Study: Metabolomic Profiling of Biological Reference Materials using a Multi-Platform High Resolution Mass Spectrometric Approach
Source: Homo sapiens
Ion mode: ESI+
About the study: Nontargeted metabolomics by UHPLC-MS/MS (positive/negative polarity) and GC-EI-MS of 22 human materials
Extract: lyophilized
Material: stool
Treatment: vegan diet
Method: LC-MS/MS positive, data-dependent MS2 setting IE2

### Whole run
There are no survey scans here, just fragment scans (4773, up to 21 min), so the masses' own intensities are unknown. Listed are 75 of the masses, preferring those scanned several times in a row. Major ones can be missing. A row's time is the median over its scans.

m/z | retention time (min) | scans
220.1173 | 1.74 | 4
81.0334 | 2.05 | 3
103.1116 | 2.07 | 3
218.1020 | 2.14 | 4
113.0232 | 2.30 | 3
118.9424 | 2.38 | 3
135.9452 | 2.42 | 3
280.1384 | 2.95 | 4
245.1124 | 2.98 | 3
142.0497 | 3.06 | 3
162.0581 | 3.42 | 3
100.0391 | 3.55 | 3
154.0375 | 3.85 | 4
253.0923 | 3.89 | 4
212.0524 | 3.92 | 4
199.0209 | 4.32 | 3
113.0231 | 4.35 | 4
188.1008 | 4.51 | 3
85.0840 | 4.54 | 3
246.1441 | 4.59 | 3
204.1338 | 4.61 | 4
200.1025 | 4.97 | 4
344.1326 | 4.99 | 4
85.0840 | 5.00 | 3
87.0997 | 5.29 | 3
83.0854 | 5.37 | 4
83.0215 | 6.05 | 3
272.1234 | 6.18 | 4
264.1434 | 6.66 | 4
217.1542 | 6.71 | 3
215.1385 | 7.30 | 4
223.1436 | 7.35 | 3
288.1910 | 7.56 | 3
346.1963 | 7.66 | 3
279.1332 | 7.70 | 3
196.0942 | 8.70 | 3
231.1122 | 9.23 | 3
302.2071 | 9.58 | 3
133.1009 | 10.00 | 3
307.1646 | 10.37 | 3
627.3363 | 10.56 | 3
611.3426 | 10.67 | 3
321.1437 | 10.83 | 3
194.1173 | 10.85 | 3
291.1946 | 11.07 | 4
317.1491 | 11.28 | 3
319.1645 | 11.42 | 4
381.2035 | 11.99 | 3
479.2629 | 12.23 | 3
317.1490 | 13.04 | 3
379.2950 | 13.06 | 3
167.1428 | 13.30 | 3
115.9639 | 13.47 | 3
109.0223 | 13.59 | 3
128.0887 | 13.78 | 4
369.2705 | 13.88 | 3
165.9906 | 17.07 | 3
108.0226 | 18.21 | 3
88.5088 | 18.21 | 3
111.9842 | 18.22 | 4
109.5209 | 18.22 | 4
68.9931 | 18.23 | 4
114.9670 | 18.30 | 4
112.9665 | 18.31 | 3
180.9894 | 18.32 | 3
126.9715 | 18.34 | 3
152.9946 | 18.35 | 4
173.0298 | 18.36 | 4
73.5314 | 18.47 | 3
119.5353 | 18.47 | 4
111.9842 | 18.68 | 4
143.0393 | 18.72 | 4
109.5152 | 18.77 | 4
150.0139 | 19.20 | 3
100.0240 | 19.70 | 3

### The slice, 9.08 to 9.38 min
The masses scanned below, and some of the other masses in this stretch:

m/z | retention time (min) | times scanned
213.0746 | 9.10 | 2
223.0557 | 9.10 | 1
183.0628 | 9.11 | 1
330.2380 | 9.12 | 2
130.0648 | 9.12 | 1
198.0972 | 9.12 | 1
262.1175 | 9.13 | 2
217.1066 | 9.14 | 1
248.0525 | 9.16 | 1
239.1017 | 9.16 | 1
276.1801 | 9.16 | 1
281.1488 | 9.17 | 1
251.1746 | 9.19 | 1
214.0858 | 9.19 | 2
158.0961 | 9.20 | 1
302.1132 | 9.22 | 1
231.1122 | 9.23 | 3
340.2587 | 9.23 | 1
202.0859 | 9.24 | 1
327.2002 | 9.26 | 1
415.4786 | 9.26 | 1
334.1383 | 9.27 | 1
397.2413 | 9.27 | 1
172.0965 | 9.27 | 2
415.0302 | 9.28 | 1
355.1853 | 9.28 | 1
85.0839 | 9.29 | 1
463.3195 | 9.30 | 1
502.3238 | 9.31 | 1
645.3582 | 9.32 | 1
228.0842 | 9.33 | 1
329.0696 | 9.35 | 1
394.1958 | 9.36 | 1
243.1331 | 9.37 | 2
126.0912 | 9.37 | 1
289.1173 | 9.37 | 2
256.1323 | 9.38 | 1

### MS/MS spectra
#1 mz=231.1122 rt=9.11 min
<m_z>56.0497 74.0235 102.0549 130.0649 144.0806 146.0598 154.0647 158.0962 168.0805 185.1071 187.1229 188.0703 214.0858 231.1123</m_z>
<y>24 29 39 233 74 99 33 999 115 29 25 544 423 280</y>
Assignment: [M+H]+, C13H14N2O2, CC1NC(C(=O)O)Cc2c1[nH]c1ccccc21, Tetrahydroharman-3-carboxylic acid [level 2]. Belongs to Alkaloids and derivatives > Harmala alkaloids.
Peak assignments:
231.1123 C13H15N2O2+ precursor
214.0858 C13H12NO2+ (NH3 lost)
188.0703 C11H10NO2+ (C2H5N lost)
187.1229 C12H15N2+ (CO2 lost)
185.1071 C12H13N2+ (CH2O2 lost)
168.0805 C12H10N+ (CH5NO2 lost)
158.0962 C11H12N+ (C2H3NO2 lost)
154.0647 C11H8N+ (C2H7NO2 lost)
146.0598 C9H8NO+ (C4H7NO lost)
144.0806 C10H10N+ (C3H5NO2 lost)
130.0649 C9H8N+ indolylmethyl (quinolinium)
102.0549 C4H8NO2+
74.0235 C2H4NO2+
56.0497 C3H6N+

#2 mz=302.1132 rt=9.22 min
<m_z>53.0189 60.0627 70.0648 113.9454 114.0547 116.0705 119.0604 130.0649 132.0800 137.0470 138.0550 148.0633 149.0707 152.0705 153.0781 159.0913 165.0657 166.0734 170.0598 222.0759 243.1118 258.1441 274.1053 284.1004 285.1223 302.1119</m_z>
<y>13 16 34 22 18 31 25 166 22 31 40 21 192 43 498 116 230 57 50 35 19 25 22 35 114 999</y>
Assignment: Ion C15H16N3O4+, likely [M+H]+ of C15H15N3O4; structure open.
Peak assignments:
302.1119 C15H16N3O4+ precursor
222.0759 C11H12NO4+ (C4H4N2 lost)
170.0598 C11H8NO+
166.0734 C8H10N2O2+•
165.0657 C8H9N2O2+
159.0913 C10H11N2+
153.0781 C8H11NO2+•
152.0705 C8H10NO2+
149.0707 C8H9N2O+
138.0550 C7H8NO2+
132.0800 C9H10N+
130.0649 C9H8N+
119.0604 C7H7N2+
116.0705 C5H10NO2+
70.0648 C4H8N+

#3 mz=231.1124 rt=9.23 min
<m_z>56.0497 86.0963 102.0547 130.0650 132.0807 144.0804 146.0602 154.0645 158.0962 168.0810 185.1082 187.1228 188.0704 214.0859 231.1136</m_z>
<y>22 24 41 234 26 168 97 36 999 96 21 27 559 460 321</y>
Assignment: Neutral formula C13H14N2O2 ([M+H]+); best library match Tetrahydroharman-3-carboxylic acid, SMILES CC1NC(C(=O)O)Cc2c1[nH]c1ccccc21. (Harmala alkaloids).
Peak assignments:
231.1136 C13H15N2O2+ precursor
214.0859 C13H12NO2+ (NH3 lost)
188.0704 C11H10NO2+ (C2H5N lost)
187.1228 C12H15N2+ (CO2 lost)
168.0810 C12H10N+ (CH5NO2 lost)
158.0962 C11H12N+ (C2H3NO2 lost)
154.0645 C11H8N+ (C2H7NO2 lost)
146.0602 C9H8NO+ (C4H7NO lost)
144.0804 C10H10N+ (C3H5NO2 lost)
132.0807 C9H10N+ (C4H5NO2 lost)
130.0650 C9H8N+ indolylmethyl (quinolinium)
102.0547 C4H8NO2+
56.0497 C3H6N+

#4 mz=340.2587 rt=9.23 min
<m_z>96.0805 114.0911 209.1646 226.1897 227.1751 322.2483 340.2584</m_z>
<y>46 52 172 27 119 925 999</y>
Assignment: [M+H]+ of C18H33N3O3, probably O=C1CCCCCNC(=O)CCCCCNC(=O)CCCCCN1. Class: Lactams.
Peak assignments:
340.2584 C18H34N3O3+ precursor
322.2483 C18H32N3O2+ (H2O lost)
227.1751 C12H23N2O2+
209.1646 C12H21N2O+
114.0911 C6H12NO+
96.0805 C6H10N+
Possible structures for C18H33N3O3 [M+H]+ (probability):
O=C1CCCCCNC(=O)CCCCCNC(=O)CCCCCN1 (74%)
none of these (26%)

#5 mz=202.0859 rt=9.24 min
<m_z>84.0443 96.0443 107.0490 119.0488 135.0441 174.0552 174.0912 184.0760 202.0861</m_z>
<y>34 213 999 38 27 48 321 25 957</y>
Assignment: Tentative composition C12H12NO2+.
Peak assignments:
202.0861 C12H12NO2+ precursor
174.0912 C11H12NO+ (CO lost)
174.0552 C10H8NO2+ (C2H4 lost)
107.0490 C7H7O+ (C5H5NO lost)
96.0443 C5H6NO+

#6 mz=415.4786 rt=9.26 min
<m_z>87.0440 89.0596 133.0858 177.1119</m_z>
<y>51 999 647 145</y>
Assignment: By mass alone: 133.0858 C6H13O3+, 89.0596 C4H9O2+, 87.0440 C4H7O2+. Formula: undetermined. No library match.

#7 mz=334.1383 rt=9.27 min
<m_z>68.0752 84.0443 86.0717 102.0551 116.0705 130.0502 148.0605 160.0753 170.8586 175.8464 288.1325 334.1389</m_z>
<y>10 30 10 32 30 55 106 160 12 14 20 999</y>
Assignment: Ion C16H20N3O5+, likely [M+H]+ of C16H19N3O5; structure open. Class: Carboxylic acids and derivatives.
Peak assignments:
334.1389 C16H20N3O5+ precursor
160.0753 C10H10NO+
148.0605 C5H10NO4+
130.0502 C5H8NO3+
116.0705 C5H10NO2+
102.0551 C4H8NO2+
86.0717 C3H8N3+
84.0443 C4H6NO+

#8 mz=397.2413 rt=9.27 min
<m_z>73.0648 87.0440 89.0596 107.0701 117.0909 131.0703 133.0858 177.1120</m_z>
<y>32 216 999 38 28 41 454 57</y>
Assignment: Tentative composition C18H37O9+.
Peak assignments:
177.1120 C8H17O4+
133.0858 C6H13O3+
131.0703 C6H11O3+
89.0596 C4H9O2+
87.0440 C4H7O2+
Possible structures (probability):
Nonaethylene glycol, OCCOCCOCCOCCOCCOCCOCCOCCOCCO as [M+H-H2O]+ (29%)
C=COCCOCCOCCOCCOCCOCCOCCOCCO as [M+H]+ (23%)
1,4,7,10,13,16,19,22,25-nonaoxacycloheptacosane, C1COCCOCCOCCOCCOCCOCCOCCOCCO1 as [M+H]+ (11%)
CCOCCOCCOCCOCCOCCOCCOCCC(=O)OC as [M+H]+ (6%)
none of these (31%)

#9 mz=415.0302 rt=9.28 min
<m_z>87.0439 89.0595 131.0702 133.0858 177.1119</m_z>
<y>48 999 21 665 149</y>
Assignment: By mass alone: 133.0858 C6H13O3+, 89.0595 C4H9O2+. Formula: undetermined. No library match.

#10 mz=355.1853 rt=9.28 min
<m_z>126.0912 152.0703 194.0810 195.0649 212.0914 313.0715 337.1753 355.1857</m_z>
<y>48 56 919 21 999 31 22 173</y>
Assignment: Formula only (level 4): C17H26N2O6, [M+H]+.
Peak assignments:
355.1857 C17H27N2O6+ precursor
212.0914 C10H14NO4+
194.0810 C10H12NO3+
152.0703 C8H10NO2+
126.0912 C7H12NO+

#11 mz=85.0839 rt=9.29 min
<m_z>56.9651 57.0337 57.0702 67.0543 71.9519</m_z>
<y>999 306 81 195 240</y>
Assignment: Composition C5H10N+; not identified further. What was isolated is the M+1 isotope of that ion.

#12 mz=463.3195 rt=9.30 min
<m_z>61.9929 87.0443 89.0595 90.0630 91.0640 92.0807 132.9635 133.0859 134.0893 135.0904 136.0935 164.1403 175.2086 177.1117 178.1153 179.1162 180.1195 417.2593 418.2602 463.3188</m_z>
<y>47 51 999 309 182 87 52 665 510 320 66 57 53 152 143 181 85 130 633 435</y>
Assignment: By mass alone: 133.0859 C6H13O3+, 89.0595 C4H9O2+, 87.0443 C4H7O2+. Formula: undetermined. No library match.

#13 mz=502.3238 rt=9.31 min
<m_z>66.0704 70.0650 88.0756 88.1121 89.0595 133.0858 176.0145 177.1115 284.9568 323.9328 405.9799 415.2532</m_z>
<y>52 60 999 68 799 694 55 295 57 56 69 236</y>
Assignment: Ion C23H44N5O7+, likely [M+H]+ of C23H43N5O7; structure open. This scan alone may not settle the call.
Peak assignments:
415.2532 C19H35N4O6+ (C4H9NO lost)
177.1115 C8H17O4+
133.0858 C6H13O3+
89.0595 C4H9O2+
88.1121 C5H14N+
88.0756 C4H10NO+
70.0650 C4H8N+

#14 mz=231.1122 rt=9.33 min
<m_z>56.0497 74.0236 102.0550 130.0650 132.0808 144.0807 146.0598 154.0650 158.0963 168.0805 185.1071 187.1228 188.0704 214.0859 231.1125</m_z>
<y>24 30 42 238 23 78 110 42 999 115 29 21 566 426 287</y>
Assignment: Putatively Tetrahydroharman-3-carboxylic acid (C13H14N2O2, [M+H]+): CC1NC(C(=O)O)Cc2c1[nH]c1ccccc21. Class: Harmala alkaloids.
Peak assignments:
231.1125 C13H15N2O2+ precursor
214.0859 C13H12NO2+ (NH3 lost)
188.0704 C11H10NO2+ (C2H5N lost)
187.1228 C12H15N2+ (CO2 lost)
185.1071 C12H13N2+ (CH2O2 lost)
168.0805 C12H10N+ (CH5NO2 lost)
158.0963 C11H12N+ (C2H3NO2 lost)
154.0650 C11H8N+ (C2H7NO2 lost)
146.0598 C9H8NO+ (C4H7NO lost)
144.0807 C10H10N+ (C3H5NO2 lost)
132.0808 C9H10N+ (C4H5NO2 lost)
130.0650 C9H8N+ indolylmethyl (quinolinium)
102.0550 C4H8NO2+
74.0236 C2H4NO2+
56.0497 C3H6N+

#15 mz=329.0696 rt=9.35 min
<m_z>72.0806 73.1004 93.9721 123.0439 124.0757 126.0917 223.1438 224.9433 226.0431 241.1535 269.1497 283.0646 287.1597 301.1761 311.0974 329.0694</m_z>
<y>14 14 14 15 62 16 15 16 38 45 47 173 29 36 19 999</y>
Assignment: Losses from the precursor: CH2O2 to 283.0646. Tentative formulas, best first: C15H13N4O3S+ 0.61; C9H14N4NaO8+ 0.11. The first would be C15H12N4O3S as [M+H]+. If C15H13N4O3S+: fragments: 283.0646 C14H11N4OS+, 226.0431 C12H8N3S+, 123.0439 C7H7O2+. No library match.

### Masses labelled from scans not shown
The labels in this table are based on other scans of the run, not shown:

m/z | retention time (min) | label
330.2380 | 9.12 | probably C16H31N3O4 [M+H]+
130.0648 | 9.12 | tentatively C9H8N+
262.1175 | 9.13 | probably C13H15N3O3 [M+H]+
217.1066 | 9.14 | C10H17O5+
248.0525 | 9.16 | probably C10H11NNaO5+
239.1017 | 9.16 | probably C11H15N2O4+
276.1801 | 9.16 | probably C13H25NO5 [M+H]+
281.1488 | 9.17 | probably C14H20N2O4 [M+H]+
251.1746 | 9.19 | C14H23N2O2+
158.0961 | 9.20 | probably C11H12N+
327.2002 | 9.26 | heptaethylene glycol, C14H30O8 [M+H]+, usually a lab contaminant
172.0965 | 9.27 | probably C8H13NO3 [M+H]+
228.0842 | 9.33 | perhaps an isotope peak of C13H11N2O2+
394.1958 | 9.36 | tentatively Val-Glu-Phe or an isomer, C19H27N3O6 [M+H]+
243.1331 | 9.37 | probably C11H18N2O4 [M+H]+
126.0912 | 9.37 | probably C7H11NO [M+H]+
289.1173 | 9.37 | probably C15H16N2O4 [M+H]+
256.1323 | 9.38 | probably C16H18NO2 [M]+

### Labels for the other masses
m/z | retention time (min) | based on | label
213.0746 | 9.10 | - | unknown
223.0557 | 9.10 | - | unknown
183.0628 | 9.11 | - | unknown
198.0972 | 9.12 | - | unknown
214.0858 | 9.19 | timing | probably [M+H-NH3]+ of the molecule that gives 231.1122 (putatively Tetrahydroharman-3-carboxylic acid)
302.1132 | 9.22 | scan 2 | probably C15H15N3O4 [M+H]+
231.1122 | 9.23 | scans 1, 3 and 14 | putatively Tetrahydroharman-3-carboxylic acid, C13H14N2O2 [M+H]+
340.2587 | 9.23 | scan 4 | likely O=C1CCCCCNC(=O)CCCCCNC(=O)CCCCCN1, C18H33N3O3 [M+H]+, usually a lab contaminant
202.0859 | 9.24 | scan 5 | tentatively C12H12NO2+
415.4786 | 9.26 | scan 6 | unknown
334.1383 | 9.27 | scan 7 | probably C16H19N3O5 [M+H]+
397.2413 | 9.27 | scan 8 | tentatively C18H37O9+
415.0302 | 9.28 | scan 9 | unknown
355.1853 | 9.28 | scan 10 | probably C17H26N2O6 [M+H]+
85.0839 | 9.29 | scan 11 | perhaps an isotope peak of C5H10N+
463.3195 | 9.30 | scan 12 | unknown
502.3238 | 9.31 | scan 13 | probably C23H43N5O7 [M+H]+
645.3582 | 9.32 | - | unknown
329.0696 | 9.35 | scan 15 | unknown

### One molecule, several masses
- At 9.23 min, 2 masses probably come from one molecule, putatively Tetrahydroharman-3-carboxylic acid (C13H14N2O2): 231.1122 [M+H]+ and 214.0858 [M+H-NH3]+.